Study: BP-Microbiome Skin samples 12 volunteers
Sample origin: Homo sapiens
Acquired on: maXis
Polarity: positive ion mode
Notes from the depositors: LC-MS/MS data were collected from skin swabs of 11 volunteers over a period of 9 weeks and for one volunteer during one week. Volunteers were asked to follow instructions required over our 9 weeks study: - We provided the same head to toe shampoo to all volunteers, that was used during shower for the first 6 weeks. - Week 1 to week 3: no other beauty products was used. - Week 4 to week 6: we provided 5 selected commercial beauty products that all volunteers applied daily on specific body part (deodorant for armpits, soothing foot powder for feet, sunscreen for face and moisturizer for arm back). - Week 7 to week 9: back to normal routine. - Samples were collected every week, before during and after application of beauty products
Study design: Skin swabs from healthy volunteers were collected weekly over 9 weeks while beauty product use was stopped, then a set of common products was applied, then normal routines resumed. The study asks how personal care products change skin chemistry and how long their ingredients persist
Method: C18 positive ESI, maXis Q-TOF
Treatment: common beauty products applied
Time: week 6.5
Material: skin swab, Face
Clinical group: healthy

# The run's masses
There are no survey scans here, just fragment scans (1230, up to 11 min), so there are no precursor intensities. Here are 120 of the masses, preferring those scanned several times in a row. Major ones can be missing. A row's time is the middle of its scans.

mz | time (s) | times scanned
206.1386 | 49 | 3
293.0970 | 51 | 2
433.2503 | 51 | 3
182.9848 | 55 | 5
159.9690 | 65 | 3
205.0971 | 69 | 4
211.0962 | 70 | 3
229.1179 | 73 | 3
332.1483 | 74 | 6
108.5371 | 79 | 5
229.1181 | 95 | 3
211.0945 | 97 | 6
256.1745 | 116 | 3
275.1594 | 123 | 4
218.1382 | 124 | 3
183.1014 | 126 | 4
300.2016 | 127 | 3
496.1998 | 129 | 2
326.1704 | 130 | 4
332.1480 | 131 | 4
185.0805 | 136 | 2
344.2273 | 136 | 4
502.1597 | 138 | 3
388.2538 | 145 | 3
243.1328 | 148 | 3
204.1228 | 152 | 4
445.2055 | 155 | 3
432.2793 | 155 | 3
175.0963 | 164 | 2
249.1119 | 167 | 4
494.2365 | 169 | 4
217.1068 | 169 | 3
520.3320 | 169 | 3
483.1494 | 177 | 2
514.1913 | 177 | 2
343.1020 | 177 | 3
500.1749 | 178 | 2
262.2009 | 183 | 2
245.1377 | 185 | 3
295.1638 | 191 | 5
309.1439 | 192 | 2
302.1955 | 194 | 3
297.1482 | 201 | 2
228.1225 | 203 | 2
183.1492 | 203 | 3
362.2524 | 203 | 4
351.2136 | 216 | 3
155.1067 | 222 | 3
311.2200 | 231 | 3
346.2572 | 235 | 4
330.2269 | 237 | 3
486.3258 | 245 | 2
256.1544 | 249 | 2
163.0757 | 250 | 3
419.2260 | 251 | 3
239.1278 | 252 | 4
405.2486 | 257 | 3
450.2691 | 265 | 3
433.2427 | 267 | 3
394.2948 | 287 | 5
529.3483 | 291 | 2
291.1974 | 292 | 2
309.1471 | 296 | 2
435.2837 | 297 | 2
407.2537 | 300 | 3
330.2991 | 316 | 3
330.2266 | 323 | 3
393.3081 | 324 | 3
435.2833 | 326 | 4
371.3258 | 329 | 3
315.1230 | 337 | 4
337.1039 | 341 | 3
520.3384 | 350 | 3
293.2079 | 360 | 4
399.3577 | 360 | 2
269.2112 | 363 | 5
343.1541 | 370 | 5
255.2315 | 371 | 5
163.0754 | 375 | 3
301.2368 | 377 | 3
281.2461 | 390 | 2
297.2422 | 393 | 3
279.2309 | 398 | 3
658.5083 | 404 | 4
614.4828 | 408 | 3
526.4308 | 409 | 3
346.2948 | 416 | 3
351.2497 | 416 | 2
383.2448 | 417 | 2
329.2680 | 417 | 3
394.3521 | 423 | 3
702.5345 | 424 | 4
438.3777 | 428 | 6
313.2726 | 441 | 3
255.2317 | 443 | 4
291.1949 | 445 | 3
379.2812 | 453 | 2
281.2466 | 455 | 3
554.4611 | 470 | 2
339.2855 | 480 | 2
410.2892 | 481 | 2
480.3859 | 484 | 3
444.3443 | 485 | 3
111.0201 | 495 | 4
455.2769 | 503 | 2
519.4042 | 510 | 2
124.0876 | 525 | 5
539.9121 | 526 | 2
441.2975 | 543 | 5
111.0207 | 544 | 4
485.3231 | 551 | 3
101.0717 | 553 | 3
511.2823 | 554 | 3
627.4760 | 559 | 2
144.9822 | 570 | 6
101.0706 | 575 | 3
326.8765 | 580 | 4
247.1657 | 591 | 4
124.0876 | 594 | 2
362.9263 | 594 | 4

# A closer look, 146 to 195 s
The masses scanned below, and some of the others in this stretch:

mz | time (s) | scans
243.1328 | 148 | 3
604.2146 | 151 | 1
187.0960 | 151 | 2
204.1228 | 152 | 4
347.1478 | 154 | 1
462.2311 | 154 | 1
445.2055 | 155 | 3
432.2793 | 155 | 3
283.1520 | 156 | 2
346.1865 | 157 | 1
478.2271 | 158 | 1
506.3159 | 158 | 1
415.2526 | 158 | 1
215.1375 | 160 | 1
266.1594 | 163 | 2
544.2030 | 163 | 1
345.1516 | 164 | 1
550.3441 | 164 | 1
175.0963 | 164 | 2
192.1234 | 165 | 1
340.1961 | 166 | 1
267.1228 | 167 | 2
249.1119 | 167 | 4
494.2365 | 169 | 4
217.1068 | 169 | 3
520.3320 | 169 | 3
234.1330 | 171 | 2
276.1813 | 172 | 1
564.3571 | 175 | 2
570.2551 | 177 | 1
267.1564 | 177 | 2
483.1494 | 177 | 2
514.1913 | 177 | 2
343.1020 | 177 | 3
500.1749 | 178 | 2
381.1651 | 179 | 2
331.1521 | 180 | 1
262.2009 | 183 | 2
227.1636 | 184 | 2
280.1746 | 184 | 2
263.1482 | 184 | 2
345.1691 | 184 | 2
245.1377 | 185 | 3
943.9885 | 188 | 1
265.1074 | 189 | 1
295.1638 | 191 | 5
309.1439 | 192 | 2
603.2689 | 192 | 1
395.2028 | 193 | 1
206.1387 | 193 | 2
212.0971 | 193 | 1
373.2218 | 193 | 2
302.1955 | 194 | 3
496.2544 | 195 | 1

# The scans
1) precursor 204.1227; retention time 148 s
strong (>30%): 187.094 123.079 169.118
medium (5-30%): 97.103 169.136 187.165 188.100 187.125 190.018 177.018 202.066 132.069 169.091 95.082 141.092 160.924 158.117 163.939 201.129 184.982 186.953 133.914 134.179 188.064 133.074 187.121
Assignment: Tentative composition C9H18NO4+. Some main peaks are unassigned, so the spectrum may be mixed.

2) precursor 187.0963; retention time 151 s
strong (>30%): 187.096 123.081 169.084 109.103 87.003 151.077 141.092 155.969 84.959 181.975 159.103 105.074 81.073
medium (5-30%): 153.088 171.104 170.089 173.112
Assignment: Tentative composition C9H15O4+.

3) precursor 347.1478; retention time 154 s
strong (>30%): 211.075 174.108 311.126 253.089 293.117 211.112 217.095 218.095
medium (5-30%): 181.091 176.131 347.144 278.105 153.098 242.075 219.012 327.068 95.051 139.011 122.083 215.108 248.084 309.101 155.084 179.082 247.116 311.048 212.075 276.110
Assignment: Tentative composition C19H23O6+. This scan alone may not settle the call. Some main peaks are unassigned, so the spectrum may be mixed.

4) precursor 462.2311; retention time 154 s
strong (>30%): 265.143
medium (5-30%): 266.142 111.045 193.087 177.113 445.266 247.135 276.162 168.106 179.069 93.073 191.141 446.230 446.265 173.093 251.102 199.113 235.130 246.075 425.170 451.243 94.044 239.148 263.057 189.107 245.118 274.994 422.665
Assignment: Ion formula C21H36NO10+; adduct and structure open. This scan alone may not settle the call. Confidence 0.92.
Peaks:
m/z 265.143 C15H21O4+
m/z 246.075 C13H12NO4+
m/z 245.118 C15H17O3+
m/z 239.148 C10H23O6+
m/z 235.130 C14H19O3+
m/z 199.113 C14H15O+
m/z 193.087 C11H13O3+
m/z 179.069 C10H11O3+
m/z 177.113 C8H17O4+
Structure candidates for C21H32O10 [M+NH4]+, most likely first:
11% dihydrophaseic acid 4-O-glucoside, CC(C=CC1(O)C2(C)COC1(C)CC(OC1OC(CO)C(O)C(O)C1O)C2)=CC(=O)O
89% other

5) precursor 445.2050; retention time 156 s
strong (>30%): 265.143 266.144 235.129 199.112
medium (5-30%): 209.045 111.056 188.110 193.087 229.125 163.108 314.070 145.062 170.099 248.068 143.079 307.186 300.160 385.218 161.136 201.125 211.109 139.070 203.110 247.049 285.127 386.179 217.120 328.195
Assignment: Ion formula C21H33O10+; adduct and structure open. This scan alone may not settle the call. Some main peaks are unassigned, so the spectrum may be mixed.

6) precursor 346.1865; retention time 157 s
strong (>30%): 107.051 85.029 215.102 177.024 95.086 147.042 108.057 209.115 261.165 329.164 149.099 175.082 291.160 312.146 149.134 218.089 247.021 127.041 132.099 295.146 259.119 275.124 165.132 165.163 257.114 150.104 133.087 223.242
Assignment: Tentative composition C16H28NO7+. Some main peaks are unassigned, so the spectrum may be mixed.

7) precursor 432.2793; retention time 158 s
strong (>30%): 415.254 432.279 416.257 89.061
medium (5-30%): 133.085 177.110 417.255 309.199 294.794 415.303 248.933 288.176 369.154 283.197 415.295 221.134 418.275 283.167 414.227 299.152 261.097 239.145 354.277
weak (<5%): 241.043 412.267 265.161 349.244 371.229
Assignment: Tentative composition C18H42NO10+. This ion alone may not settle the call. Confidence 0.87.
Peaks:
m/z 432.279 C18H42NO10+ precursor
m/z 415.254 C18H39O10+ (loss of NH3)
m/z 371.229 C16H35O9+ (loss of C2H7NO)
m/z 221.134 C17H17+
m/z 133.085 C6H13O3+
m/z 89.061 C4H9O2+

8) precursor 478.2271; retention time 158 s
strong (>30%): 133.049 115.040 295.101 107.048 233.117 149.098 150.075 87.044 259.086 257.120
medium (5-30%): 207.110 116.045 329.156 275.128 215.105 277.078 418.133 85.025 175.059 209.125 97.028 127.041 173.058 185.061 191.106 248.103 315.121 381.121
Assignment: Tentative composition C21H36NO11+. Confidence 0.89.
Peaks:
m/z 329.156 C16H25O7+
m/z 315.121 C18H19O5+
m/z 295.101 C11H19O9+
m/z 277.078 C7H17O11+
m/z 233.117 C14H17O3+
m/z 215.105 C14H15O2+
m/z 191.106 C12H15O2+
m/z 185.061 C12H9O2+
m/z 175.059 C7H11O5+
m/z 173.058 C11H9O2+
m/z 150.075 C5H12NO4+
m/z 133.049 C5H9O4+
m/z 115.040 C5H7O3+
m/z 107.048 C7H7O+
m/z 97.028 C5H5O2+
m/z 87.044 C4H7O2+

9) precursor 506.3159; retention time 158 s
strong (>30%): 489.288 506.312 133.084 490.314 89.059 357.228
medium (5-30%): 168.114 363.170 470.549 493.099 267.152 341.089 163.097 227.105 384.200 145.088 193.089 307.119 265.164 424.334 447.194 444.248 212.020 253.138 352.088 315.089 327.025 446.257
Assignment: Mass differences fit NH3 to 489.288. By mass alone: 89.059 C4H9O2+. Commonly read as 89.059 (polyethylene glycol unit), though other structures fit. Ranked ion formulas (unconfirmed): C28H44NO7+, score 0.11. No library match.

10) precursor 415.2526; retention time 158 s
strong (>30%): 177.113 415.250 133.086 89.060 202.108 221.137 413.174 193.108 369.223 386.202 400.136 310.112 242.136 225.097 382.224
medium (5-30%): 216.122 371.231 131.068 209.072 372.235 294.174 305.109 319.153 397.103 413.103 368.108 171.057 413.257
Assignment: [M+H]+ of C18H38O10, probably Nonaethylene glycol, OCCOCCOCCOCCOCCOCCOCCOCCOCCO.

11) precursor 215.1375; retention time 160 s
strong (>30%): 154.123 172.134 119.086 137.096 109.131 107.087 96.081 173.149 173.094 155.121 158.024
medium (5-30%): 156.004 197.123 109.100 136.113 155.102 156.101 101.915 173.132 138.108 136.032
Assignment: Likely formula C10H18N2O3 ([M+H]+, ion C10H19N2O3+). This scan alone may not settle the call. Confidence 0.88.
Peaks:
m/z 172.134 C9H18NO2+ (loss of HNCO)
m/z 156.101 C8H14NO2+ (loss of C2H5NO)
m/z 154.123 C9H16NO+ (loss of CH3NO2)
m/z 137.096 C9H13O+ (loss of CH6N2O2)
m/z 136.113 C9H14N+ (loss of CH5NO3)
m/z 119.086 C9H11+
m/z 109.100 C8H13+
m/z 107.087 C8H11+
m/z 96.081 C6H10N+
Structure candidates for C10H18N2O3 [M+H]+, most likely first:
35% Dethiobiotin, CC1NC(=O)NC1CCCCCC(=O)O
3% 2-[1-[(carbamoylamino)methyl]cyclohexyl]acetic acid, NC(=O)NCC1(CC(=O)O)CCCCC1
62% other

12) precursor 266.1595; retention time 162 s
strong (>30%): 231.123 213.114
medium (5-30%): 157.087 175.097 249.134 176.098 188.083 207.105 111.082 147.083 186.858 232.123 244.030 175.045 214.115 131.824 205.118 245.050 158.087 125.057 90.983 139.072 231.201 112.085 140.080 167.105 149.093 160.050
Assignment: A weak lead: MG 8:1;O2, C11H20O6, [M+NH4]+. This scan alone may not settle the call. Confidence 0.79.
Peaks:
m/z 249.134 C11H21O6+ (loss of NH3)
m/z 231.123 C11H19O5+ (loss of H2O + NH3)
m/z 213.114 C11H17O4+ (loss of 2 H2O + NH3)
m/z 175.097 C8H15O4+ (loss of C3H9NO2)
m/z 167.105 C10H15O2+

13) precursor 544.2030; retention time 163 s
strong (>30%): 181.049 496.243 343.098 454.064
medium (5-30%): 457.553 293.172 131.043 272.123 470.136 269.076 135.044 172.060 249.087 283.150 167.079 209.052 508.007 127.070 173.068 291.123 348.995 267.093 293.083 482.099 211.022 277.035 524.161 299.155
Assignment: Tentative composition C24H34NO13+. Confidence 0.57.
Peaks:
m/z 293.172 C17H25O4+
m/z 291.123 C16H19O5+
m/z 283.150 C22H19+
m/z 277.035 C13H9O7+
m/z 211.022 C9H7O6+
m/z 181.049 C9H9O4+
m/z 172.060 C7H10NO4+
m/z 135.044 C8H7O2+

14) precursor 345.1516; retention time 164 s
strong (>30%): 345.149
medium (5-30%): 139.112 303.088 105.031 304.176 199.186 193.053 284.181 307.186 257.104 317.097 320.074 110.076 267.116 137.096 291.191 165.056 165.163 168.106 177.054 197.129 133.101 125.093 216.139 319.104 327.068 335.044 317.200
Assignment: Tentative composition C14H26NaO8+. This ion alone may not settle the call. Some main peaks are unassigned, so the spectrum may be mixed.

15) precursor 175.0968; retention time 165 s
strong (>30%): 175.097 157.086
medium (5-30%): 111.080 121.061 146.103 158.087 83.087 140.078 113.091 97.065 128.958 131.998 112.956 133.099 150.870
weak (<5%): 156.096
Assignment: Likely formula C8H14O4 ([M+H]+, ion C8H15O4+).

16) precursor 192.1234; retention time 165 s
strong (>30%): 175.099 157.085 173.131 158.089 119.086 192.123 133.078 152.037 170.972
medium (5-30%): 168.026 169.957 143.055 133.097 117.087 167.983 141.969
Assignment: Elutes with scan 15, and the two masses fit one molecule, C8H14O4, as [M+H]+ there and [M+NH4]+ here. That would make the ion C8H18NO4+.

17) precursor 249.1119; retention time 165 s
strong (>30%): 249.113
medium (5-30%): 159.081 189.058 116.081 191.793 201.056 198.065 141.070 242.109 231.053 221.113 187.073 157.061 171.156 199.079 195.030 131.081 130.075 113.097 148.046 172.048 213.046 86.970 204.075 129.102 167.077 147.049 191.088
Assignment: By mass alone: 141.070 C11H9+, 116.081 C4H10N3O+, 113.097 C7H13O+. No confident formula. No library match.

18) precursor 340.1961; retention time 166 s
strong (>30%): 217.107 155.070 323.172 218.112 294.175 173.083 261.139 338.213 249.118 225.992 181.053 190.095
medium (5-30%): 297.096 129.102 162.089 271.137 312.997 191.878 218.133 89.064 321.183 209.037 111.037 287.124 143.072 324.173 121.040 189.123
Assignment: Tentative composition C14H30NO8+. Some main peaks are unassigned, so the spectrum may be mixed.

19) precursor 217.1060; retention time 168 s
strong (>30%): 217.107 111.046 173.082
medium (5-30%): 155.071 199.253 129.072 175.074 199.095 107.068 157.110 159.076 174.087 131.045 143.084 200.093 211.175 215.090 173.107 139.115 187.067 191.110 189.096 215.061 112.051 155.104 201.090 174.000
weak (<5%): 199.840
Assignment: Ion formula C10H17O5+; adduct and structure open. This scan alone may not settle the call.

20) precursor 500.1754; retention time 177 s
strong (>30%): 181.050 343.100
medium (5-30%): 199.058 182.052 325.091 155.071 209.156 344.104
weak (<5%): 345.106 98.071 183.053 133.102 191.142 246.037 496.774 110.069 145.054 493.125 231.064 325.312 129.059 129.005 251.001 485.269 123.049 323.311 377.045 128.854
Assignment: Likely formula C22H26O12 ([M+NH4]+, ion C22H30NO12+). Confidence 0.95. Likely class: Tannins.
Peaks:
m/z 343.100 C15H19O9+
m/z 325.091 C15H17O8+
m/z 199.058 C9H11O5+
m/z 181.050 C9H9O4+
m/z 155.071 C8H11O3+
Structure candidates for C22H26O12 [M+NH4]+, most likely first:
23% 4-Hydroxy-2-methoxyphenol 1-O-(6-O-syringoyl)glucoside, COc1cc(O)ccc1OC1OC(COC(=O)c2cc(OC)c(O)c(OC)c2)C(O)C(O)C1O
12% COc1cc(OC2OC(COC(=O)c3cc(OC)c(O)c(OC)c3)C(O)C(O)C2O)ccc1O
65% other

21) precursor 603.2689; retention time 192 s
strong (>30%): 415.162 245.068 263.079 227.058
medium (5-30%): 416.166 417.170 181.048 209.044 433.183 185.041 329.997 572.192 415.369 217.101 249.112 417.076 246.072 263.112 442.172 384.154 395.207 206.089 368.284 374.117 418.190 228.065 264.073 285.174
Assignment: Ranked ion formulas (unconfirmed): C32H40N2NaO8+, score 0.12. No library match.

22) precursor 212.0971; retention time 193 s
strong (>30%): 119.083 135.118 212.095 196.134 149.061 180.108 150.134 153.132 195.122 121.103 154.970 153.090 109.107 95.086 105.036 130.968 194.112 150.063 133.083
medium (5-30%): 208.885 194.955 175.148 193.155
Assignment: By mass alone: 135.118 C10H15+. No confident formula. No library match.

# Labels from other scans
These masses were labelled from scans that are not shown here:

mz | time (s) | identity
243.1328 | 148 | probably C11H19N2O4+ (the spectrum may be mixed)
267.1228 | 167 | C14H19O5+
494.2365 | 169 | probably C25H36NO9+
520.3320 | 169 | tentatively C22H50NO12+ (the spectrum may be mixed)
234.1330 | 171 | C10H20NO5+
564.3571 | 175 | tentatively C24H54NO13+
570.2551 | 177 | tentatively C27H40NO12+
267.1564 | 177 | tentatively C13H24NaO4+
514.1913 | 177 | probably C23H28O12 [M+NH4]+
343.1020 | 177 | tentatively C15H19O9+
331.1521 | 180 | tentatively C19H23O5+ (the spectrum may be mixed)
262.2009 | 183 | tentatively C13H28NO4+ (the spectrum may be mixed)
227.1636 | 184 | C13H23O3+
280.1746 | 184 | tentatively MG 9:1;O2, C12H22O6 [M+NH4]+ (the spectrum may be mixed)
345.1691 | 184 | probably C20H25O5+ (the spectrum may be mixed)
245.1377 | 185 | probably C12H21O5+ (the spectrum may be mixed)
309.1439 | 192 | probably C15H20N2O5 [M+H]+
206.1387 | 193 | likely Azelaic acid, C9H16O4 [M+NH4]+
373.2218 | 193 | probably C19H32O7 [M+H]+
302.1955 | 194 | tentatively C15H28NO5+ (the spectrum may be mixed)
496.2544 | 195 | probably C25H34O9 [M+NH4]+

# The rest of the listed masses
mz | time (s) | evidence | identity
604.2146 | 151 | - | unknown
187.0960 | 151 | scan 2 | tentatively C9H15O4+
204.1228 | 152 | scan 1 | tentatively C9H18NO4+ (the spectrum may be mixed)
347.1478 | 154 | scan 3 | tentatively C19H23O6+ (the spectrum may be mixed)
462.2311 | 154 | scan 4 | probably C21H36NO10+
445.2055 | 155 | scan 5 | probably C21H33O10+ (the spectrum may be mixed)
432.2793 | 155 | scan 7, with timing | probably [M+NH4]+ of the molecule that gives 415.2526 (likely Nonaethylene glycol), usually a lab contaminant
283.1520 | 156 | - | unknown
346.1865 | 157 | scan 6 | tentatively C16H28NO7+ (the spectrum may be mixed)
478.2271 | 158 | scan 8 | tentatively C21H36NO11+
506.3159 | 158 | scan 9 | unknown
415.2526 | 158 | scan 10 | likely Nonaethylene glycol, C18H38O10 [M+H]+, usually a lab contaminant
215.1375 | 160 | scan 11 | probably C10H18N2O3 [M+H]+
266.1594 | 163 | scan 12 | tentatively MG 8:1;O2, C11H20O6 [M+NH4]+
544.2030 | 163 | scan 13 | tentatively C24H34NO13+
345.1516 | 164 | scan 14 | tentatively C14H26NaO8+ (the spectrum may be mixed)
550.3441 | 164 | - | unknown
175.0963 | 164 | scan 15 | probably C8H14O4 [M+H]+
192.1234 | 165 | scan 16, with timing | probably [M+NH4]+ of the molecule that gives 175.0963 (C8H14O4)
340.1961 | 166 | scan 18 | tentatively C14H30NO8+ (the spectrum may be mixed)
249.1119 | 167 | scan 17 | unknown
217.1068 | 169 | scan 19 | probably C10H17O5+
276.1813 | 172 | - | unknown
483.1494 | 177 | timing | probably [M+H]+ of the molecule that gives 500.1749 (C22H26O12)
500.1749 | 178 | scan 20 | probably C22H26O12 [M+NH4]+
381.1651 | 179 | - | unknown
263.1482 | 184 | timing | probably [M+H]+ of the molecule that gives 280.1746 (tentatively MG 9:1;O2)
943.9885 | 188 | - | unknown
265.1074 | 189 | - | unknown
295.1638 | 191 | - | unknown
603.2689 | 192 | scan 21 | unknown
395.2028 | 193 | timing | probably [M+Na]+ of the molecule that gives 373.2218 (C19H32O7)
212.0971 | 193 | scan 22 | unknown

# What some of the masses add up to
- At 158 s, 2 masses probably come from one molecule, likely Nonaethylene glycol (C18H38O10), usually a lab contaminant: 415.2526 [M+H]+ and 432.2793 [M+NH4]+.
- At 164 s, 2 masses probably come from one molecule, C8H14O4: 175.0963 [M+H]+ and 192.1234 [M+NH4]+.
- At 178 s, 2 masses probably come from one molecule, C22H26O12: 500.1749 [M+NH4]+ and 483.1494 [M+H]+.
- At 184 s, 2 masses probably come from one molecule, tentatively MG 9:1;O2 (C12H22O6): 280.1746 [M+NH4]+ and 263.1482 [M+H]+.
- At 193 s, 2 masses probably come from one molecule, C19H32O7: 373.2218 [M+H]+ and 395.2028 [M+Na]+.